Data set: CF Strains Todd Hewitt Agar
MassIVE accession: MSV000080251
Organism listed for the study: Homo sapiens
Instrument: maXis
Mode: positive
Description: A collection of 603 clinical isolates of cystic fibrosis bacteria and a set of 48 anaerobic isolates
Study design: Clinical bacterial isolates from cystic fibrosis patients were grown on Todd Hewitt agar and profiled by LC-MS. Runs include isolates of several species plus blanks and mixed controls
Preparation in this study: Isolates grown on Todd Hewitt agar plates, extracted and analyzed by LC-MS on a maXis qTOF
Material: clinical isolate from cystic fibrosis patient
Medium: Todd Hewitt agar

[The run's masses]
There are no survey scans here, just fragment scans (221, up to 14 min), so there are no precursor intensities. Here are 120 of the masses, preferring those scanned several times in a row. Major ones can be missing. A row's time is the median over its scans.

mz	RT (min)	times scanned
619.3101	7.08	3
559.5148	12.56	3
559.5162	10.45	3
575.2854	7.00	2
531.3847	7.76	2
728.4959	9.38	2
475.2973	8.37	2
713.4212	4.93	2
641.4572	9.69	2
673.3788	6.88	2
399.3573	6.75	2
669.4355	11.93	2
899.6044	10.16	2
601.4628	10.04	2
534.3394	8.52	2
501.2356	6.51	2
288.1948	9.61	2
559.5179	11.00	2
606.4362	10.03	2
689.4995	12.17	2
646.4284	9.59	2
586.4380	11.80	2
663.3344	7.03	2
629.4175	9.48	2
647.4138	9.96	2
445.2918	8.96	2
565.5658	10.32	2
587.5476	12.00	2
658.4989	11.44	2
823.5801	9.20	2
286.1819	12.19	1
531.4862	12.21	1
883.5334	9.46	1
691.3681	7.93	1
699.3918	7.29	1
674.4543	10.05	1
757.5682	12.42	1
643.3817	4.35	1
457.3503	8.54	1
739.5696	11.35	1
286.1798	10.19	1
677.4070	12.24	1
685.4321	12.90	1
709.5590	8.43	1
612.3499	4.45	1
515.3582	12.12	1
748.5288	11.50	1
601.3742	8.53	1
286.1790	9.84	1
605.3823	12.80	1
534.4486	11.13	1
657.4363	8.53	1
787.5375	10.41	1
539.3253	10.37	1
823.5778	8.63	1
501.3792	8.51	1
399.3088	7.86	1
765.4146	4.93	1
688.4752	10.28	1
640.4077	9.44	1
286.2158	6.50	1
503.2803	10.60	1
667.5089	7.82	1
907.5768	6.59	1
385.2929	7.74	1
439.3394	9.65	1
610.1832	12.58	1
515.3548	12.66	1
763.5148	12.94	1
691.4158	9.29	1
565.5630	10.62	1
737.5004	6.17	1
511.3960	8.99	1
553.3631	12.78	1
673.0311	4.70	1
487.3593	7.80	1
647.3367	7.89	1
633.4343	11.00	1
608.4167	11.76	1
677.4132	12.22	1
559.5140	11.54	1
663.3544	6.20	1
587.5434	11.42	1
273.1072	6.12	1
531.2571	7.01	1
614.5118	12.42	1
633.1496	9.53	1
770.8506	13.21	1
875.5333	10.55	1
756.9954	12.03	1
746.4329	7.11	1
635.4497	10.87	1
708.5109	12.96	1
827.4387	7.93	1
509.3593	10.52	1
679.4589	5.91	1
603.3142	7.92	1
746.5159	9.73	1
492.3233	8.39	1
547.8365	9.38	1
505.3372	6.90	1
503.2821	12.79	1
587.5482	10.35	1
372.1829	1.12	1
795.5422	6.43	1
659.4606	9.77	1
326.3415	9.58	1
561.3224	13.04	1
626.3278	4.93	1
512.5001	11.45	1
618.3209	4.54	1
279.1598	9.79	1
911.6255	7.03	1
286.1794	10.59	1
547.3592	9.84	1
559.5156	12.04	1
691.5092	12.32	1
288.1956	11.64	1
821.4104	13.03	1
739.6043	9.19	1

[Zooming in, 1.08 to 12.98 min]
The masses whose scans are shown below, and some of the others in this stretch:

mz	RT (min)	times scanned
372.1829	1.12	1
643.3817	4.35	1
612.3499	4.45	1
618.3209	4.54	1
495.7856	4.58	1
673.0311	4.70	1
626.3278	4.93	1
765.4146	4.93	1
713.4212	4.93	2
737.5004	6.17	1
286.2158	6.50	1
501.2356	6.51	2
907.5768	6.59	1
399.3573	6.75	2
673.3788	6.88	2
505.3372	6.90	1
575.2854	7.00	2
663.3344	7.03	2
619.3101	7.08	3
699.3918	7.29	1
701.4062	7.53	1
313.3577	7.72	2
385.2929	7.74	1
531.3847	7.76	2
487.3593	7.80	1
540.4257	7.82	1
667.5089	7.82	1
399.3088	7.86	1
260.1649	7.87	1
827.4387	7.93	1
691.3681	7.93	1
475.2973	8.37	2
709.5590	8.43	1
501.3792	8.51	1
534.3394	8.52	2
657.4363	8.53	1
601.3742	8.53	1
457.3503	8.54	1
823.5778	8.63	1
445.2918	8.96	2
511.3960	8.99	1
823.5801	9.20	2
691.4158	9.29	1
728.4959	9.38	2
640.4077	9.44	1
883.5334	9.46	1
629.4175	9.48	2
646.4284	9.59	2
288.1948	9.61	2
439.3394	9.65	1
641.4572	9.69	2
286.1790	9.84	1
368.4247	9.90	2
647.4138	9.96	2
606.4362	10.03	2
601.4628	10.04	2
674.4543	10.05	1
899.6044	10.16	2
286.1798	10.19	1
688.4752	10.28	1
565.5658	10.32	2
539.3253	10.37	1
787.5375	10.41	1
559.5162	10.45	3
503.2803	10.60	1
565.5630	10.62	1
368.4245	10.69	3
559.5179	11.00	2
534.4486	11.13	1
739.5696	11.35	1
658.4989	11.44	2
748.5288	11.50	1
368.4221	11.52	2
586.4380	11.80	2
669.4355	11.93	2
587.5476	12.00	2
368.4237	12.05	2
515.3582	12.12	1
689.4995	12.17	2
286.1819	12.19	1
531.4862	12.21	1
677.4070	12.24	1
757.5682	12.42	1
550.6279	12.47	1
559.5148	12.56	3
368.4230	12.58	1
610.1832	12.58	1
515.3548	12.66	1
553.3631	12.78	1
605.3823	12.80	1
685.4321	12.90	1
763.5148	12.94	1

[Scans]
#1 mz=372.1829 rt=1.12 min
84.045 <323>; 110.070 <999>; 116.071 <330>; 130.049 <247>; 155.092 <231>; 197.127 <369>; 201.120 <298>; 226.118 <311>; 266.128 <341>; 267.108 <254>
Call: By mass alone: 130.049 C5H8NO3+, 116.071 C5H10NO2+, 84.045 C4H6NO+. Possible markers: 84.045 (glutamate or glutamine fragment).

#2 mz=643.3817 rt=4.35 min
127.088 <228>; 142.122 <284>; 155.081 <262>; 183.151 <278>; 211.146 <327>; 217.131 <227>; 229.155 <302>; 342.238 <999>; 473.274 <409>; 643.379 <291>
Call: Ion formula probably C33H51N6O7+.
Possible structures (probability):
19% CCC(C)C(NC(=O)C(NC(=O)C1CCCN1C(=O)C(Cc1ccccc1)NC(=O)C1CCCN1C(=O)CN)C(C)CC)C(=O)O as [M+H]+
18% CCC(C)C(NC(=O)C1CCCN1C(=O)C(Cc1ccccc1)NC(=O)C1CCCN1C(=O)CN)C(=O)NC(CC(C)C)C(=O)O as [M+H]+
8% COC(=O)CN1CCC=CCCN(C(C)=O)CC(=O)NC(CC(C)C)C(=O)N2CCCC2C(=O)NC(Cc2ccccc2)C1=O as [M+NH4]+
55% none of these
Peak assignments:
643.379 precursor
342.238 C17H32N3O4+
229.155 C11H21N2O3+
211.146 C16H19+
155.081 C7H11N2O2+
142.122 C8H16NO+

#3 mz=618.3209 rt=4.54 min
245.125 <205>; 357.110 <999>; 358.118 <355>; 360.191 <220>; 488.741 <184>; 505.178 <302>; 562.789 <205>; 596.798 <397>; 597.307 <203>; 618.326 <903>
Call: No annotation.

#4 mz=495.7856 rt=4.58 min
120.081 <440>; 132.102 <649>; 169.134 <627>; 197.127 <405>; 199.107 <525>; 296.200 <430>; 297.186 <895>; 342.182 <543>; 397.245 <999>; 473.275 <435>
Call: By mass alone: 132.102 C6H14NO2+, 120.081 C8H10N+. Possible markers: 120.081 (phenylalanine immonium).

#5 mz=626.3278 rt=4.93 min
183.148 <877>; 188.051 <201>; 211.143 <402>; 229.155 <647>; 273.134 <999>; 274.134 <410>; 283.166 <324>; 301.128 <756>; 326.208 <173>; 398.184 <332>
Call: Likely formula C31H43N7O7 ([M+H]+, ion C31H44N7O7+). A better scan would help confirm this.
Peak assignments:
398.184 C20H24N5O4+
229.155 C11H21N2O3+
211.143 C11H19N2O2+
183.148 C10H19N2O+

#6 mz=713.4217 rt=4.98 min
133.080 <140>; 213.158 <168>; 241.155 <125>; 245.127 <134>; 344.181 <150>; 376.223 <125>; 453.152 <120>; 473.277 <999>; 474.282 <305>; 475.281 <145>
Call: Unknown.

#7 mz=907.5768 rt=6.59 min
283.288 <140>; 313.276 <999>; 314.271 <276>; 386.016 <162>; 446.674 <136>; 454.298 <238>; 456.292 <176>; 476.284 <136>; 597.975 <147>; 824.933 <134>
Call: Ion formula probably C42H89N2O14P2+. A better scan would help confirm this.

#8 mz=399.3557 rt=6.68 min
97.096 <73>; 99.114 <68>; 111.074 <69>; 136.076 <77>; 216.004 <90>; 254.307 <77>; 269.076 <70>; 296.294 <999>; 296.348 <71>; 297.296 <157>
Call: Likely formula C23H46N2O3 ([M+H]+, ion C23H47N2O3+).
Possible structures for C23H46N2O3 [M+H]+ (probability):
50% pendecamaine, CCCCCCCCCCCCCCCC(=O)NCCC[N+](C)(C)CC(=O)[O-]
50% none of these
Peak assignments:
296.294 C19H38NO+
136.076 C8H10NO+

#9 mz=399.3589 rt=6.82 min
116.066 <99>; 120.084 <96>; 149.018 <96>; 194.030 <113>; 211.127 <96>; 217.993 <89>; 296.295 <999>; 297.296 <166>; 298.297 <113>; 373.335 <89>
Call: Ion formula probably C23H47N2O3+. Class: Carboxylic acids and derivatives.
Possible structures for C23H46N2O3 [M+H]+ (probability):
50% pendecamaine, CCCCCCCCCCCCCCCC(=O)NCCC[N+](C)(C)CC(=O)[O-]
50% none of these
Peak assignments:
296.295 C19H38NO+

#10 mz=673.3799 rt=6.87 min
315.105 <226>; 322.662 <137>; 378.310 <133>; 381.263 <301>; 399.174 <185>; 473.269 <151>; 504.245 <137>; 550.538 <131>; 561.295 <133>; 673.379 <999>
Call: The ion is C32H58NaO13+. A better scan would help confirm this.

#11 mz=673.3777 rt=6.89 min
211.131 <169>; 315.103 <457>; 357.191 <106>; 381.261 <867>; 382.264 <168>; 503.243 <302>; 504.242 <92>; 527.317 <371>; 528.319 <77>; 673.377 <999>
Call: Tentatively Rha-Rha-C10-C10, CCCCCCCC(CC(=O)O)OC(=O)CC(CCCCCCC)OC1OC(C)C(O)C(O)C1OC1OC(C)C(O)C(O)C1O or a related isomer (C32H58O13, [M+Na]+).
Peak assignments:
673.377 precursor
527.317 C26H48NaO9+
357.191 C18H29O7+

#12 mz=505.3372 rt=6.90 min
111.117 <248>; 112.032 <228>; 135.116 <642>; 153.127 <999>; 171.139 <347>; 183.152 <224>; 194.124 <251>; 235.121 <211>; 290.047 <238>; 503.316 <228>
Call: [M+H]+ of C26H48O9; probably Rha-C10-C10, CCCCCCCC(CC(=O)O)OC(=O)CC(CCCCCCC)OC1OC(C)C(O)C(O)C1O or a near isomer. Some main peaks are unassigned, so the spectrum may be mixed.

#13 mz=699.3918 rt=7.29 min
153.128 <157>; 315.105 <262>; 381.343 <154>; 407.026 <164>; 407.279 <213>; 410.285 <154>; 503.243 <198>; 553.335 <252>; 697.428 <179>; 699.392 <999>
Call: The ion is C34H60NaO13+. A better scan would help confirm this.

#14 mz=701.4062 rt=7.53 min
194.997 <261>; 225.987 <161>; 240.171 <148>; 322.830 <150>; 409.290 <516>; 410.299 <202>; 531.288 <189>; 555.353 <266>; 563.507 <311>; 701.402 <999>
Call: Ion formula probably C34H62NaO13+. A better scan would help confirm this.

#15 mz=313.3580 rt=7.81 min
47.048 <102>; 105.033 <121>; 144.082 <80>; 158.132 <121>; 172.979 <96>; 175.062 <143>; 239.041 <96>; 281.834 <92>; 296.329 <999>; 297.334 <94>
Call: Ion formula probably C20H45N2+.
Peak assignments:
296.329 C20H42N+

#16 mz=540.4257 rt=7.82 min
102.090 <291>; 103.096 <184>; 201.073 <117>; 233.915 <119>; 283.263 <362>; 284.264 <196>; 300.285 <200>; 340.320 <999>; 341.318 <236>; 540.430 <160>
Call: Ion formula probably C31H58NO6+.
Peak assignments:
540.430 precursor
340.320 C21H42NO2+
283.263 C18H35O2+
102.090 C5H12NO+

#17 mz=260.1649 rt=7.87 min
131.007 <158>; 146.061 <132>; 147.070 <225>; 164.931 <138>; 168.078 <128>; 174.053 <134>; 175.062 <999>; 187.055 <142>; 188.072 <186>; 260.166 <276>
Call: [M+H]+ of C16H21NO2; probably 2-heptyl-3-hydroxy-4(1H)-Quinolone, CCCCCCCc1nc2ccccc2c(O)c1O or a near isomer.

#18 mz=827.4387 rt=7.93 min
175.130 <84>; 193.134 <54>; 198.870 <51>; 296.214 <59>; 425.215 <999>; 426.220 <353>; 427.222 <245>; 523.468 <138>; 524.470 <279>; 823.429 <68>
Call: Ion formula probably C40H68NaO16+.

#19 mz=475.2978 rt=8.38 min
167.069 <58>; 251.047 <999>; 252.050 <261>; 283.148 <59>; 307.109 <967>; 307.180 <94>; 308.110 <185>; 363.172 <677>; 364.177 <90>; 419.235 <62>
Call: Tentatively bis(2,4-ditert-butylphenyl) hydrogen phosphate, CC(C)(C)c1ccc(OP(=O)(O)Oc2ccc(C(C)(C)C)cc2C(C)(C)C)c(C(C)(C)C)c1 (C28H43O4P, [M+H]+).
Possible structures for C28H43O4P [M+H]+ (probability):
68% bis(2,4-ditert-butylphenyl) hydrogen phosphate, CC(C)(C)c1ccc(OP(=O)(O)Oc2ccc(C(C)(C)C)cc2C(C)(C)C)c(C(C)(C)C)c1
32% none of these
Peak assignments:
419.235 C24H36O4P+
363.172 C20H28O4P+
307.109 C16H20O4P+

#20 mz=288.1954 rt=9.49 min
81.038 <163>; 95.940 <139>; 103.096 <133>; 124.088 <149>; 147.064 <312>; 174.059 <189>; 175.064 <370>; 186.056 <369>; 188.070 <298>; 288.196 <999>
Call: The ion is C18H26NO2+.

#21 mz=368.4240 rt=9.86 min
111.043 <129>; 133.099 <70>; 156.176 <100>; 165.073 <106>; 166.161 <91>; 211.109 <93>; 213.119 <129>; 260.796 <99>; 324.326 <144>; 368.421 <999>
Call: Ion formula probably C25H54N+. A better scan would help confirm this.

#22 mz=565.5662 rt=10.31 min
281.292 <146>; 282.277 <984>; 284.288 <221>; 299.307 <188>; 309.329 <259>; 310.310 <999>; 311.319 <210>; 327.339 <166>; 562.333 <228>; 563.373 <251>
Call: Ion formula probably C36H73N2O2+.
Possible structures for C36H72N2O2 [M+H]+ (probability):
29% N-[2-(hexadecanoylamino)ethyl]octadecanamide, CCCCCCCCCCCCCCCCCC(=O)NCCNC(=O)CCCCCCCCCCCCCCC
7% N-[4-(hexadecanoylamino)butyl]hexadecanamide, CCCCCCCCCCCCCCCC(=O)NCCCCNC(=O)CCCCCCCCCCCCCCC
64% none of these
Peak assignments:
327.339 C20H43N2O+
310.310 C20H40NO+
299.307 C18H39N2O+
282.277 C18H36NO+
281.292 C18H37N2+

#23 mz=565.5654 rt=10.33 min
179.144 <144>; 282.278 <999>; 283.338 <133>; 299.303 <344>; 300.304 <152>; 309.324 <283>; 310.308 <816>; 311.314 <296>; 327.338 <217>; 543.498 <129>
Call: Tentatively N-[2-(hexadecanoylamino)ethyl]octadecanamide, CCCCCCCCCCCCCCCCCC(=O)NCCNC(=O)CCCCCCCCCCCCCCC or a related isomer (C36H72N2O2, [M+H]+). A better scan would help confirm this.
Peak assignments:
327.338 C20H43N2O+
310.308 C20H40NO+
309.324 C20H41N2+
299.303 C18H39N2O+
282.278 C18H36NO+
179.144 C12H19O+

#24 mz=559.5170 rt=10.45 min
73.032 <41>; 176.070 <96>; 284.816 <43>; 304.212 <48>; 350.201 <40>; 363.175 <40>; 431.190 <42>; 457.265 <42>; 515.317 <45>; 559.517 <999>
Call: Ion formula probably C34H68N2NaO2+. This ion alone may not settle the call.

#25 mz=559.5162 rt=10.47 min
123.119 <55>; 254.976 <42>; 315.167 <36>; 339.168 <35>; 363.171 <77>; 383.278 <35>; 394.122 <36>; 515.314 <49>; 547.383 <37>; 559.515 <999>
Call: Ion formula probably C34H68N2NaO2+. This ion alone may not settle the call.

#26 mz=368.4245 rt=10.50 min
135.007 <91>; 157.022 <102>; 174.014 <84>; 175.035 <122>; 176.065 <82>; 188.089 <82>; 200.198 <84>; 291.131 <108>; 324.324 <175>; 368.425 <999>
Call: Ion formula probably C25H54N+. A better scan would help confirm this.

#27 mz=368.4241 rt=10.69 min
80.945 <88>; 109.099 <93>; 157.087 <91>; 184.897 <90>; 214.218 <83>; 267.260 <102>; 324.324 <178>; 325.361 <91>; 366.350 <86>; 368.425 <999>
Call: The ion is C25H54N+. A better scan would help confirm this.

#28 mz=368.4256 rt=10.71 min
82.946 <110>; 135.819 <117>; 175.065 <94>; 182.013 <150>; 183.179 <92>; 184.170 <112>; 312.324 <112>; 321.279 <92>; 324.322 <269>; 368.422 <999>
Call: The ion is C25H54N+. A better scan would help confirm this.

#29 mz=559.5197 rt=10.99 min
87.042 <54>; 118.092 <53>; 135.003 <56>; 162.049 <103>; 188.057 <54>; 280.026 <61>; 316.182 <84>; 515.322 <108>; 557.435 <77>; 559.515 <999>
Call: Ion formula probably C34H68N2NaO2+. This ion alone may not settle the call.

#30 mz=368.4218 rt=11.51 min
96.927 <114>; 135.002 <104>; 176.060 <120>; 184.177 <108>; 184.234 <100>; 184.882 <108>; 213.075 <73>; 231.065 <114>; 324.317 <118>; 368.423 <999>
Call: Ion formula probably C25H54N+. A better scan would help confirm this.

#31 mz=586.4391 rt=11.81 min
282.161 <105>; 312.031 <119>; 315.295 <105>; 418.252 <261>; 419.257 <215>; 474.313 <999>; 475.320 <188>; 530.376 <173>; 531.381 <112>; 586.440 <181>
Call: Likely formula C36H60NO3P ([M+H]+, ion C36H61NO3P+). A better scan would help confirm this.
Possible structures for C36H60NO3P [M+H]+ (probability):
9% CCCCN(CCCC)P(=O)(Oc1ccc(C(C)(C)C)cc1C(C)(C)C)Oc1ccc(C(C)(C)C)cc1C(C)(C)C (in silico)
3% CC(C)(C)c1cc(C(C)(C)C)c(OP(N)(=O)Oc2c(C(C)(C)C)cc(C(C)(C)C)cc2C(C)(C)C)c(C(C)(C)C)c1 (in silico)
88% none of these
Peak assignments:
586.440 precursor
530.376 C32H53NO3P+
474.313 C28H45NO3P+
418.252 C24H37NO3P+

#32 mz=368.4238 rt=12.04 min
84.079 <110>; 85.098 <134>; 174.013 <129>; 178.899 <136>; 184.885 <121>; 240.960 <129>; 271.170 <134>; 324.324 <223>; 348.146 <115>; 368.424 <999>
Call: Ion formula probably C25H54N+. A better scan would help confirm this. Some main peaks are unassigned, so the spectrum may be mixed.

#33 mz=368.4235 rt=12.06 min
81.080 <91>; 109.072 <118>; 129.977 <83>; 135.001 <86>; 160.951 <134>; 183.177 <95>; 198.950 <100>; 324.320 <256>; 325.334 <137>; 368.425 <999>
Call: Ion formula probably C25H54N+. A better scan would help confirm this.

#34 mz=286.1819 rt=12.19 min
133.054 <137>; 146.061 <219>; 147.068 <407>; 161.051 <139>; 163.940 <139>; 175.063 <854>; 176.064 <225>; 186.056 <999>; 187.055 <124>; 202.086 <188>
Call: Likely formula C18H23NO2 ([M+H]+, ion C18H24NO2+). A better scan would help confirm this.
Possible structures for C18H23NO2 [M+H]+ (probability):
28% 1-hydroxy-2-(non-1-en-1-yl)quinolin-4-one, CCCCCCCC=Cc1cc(=O)c2ccccc2n1O
10% CCCCCCCC=Cc1[nH]c2ccccc2c(=O)c1O (in silico)
62% none of these
Peak assignments:
202.086 C12H12NO2+
186.056 C11H8NO2+

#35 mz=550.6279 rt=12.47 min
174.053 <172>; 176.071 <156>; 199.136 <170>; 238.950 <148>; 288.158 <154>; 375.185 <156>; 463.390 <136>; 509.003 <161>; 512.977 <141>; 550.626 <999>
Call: Ion formula probably C38H80N+. Some main peaks are unassigned, so the spectrum may be mixed.

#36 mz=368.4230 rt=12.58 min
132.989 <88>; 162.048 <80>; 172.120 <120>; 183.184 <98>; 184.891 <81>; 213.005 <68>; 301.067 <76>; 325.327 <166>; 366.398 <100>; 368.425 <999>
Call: Ion formula probably C25H54N+. A better scan would help confirm this.

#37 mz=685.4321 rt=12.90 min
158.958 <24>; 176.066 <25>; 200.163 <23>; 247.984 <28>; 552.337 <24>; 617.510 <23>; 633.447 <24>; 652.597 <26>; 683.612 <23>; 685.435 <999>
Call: The ion is C42H63NaO4P+. This ion alone may not settle the call.

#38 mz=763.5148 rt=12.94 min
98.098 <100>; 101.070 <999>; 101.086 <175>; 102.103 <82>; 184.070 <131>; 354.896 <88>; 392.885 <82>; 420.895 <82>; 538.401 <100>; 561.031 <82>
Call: By mass alone: 102.103 C4H12N3+, 101.070 C4H9N2O+.

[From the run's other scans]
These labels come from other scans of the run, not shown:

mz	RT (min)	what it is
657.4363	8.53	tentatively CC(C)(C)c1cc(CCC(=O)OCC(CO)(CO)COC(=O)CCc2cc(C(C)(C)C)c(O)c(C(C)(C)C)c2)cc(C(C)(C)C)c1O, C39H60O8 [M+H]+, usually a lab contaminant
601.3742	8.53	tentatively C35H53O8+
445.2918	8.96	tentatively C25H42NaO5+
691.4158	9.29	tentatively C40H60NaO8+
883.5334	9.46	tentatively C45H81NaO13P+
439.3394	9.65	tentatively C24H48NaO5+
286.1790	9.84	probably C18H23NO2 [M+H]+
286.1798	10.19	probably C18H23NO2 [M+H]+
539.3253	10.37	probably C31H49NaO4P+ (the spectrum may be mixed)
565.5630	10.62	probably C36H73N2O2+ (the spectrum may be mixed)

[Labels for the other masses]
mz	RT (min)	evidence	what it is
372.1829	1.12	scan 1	no label
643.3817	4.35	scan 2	tentatively C33H51N6O7+
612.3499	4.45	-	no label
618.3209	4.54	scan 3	no label
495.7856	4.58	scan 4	no label
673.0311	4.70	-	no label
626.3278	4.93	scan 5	probably C31H43N7O7 [M+H]+
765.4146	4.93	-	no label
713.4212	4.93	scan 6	no label
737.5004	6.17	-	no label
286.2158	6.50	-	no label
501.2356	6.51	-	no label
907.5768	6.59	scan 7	tentatively C42H89N2O14P2+
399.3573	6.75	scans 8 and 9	probably C23H46N2O3 [M+H]+
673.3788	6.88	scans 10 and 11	tentatively Rha-Rha-C10-C10 or an isomer, C32H58O13 [M+Na]+
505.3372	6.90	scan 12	likely Rha-C10-C10 or an isomer, C26H48O9 [M+H]+ (the spectrum may be mixed)
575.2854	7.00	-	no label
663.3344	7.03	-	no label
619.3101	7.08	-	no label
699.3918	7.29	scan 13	probably C34H60NaO13+
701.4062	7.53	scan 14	tentatively C34H62NaO13+
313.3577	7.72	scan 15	tentatively C20H45N2+
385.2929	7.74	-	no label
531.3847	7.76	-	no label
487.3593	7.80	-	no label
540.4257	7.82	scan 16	tentatively C31H58NO6+
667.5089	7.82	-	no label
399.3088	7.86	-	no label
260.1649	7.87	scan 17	likely 2-heptyl-3-hydroxy-4(1H)-Quinolone or an isomer, C16H21NO2 [M+H]+
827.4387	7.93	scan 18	tentatively C40H68NaO16+
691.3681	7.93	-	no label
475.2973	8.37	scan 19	tentatively bis(2,4-ditert-butylphenyl) hydrogen phosphate, C28H43O4P [M+H]+, usually a lab contaminant
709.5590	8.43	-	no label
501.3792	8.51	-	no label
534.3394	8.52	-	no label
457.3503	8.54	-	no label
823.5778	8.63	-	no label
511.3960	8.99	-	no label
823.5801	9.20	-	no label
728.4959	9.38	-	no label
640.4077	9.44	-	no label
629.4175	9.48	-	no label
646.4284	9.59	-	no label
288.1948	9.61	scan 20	probably C18H26NO2+
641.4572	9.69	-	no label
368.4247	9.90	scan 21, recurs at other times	tentatively C25H54N+ (perhaps background, or a peak's tail)
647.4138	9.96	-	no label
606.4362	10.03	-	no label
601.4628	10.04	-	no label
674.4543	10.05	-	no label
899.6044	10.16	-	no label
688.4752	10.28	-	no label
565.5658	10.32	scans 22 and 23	tentatively N-[2-(hexadecanoylamino)ethyl]octadecanamide or an isomer, C36H72N2O2 [M+H]+, usually a lab contaminant
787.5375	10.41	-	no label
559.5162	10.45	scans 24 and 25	tentatively C34H68N2NaO2+
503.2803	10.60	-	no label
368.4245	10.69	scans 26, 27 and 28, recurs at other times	tentatively C25H54N+ (perhaps background, or a peak's tail)
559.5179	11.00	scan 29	tentatively C34H68N2NaO2+
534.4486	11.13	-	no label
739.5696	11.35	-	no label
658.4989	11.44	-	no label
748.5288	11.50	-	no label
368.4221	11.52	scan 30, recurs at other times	tentatively C25H54N+ (perhaps background, or a peak's tail)
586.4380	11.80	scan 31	probably C36H60NO3P [M+H]+
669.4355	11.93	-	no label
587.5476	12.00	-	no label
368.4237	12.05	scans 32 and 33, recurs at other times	tentatively C25H54N+ (the spectrum may be mixed) (perhaps background, or a peak's tail)
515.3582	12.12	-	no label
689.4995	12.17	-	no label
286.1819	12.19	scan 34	probably C18H23NO2 [M+H]+
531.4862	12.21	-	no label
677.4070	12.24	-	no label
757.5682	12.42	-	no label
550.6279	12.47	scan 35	tentatively C38H80N+ (the spectrum may be mixed)
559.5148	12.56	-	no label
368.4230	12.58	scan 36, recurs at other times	tentatively C25H54N+ (perhaps background, or a peak's tail)
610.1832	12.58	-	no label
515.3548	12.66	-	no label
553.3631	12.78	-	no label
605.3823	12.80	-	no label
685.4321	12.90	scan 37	probably C42H63NaO4P+
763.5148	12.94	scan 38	no label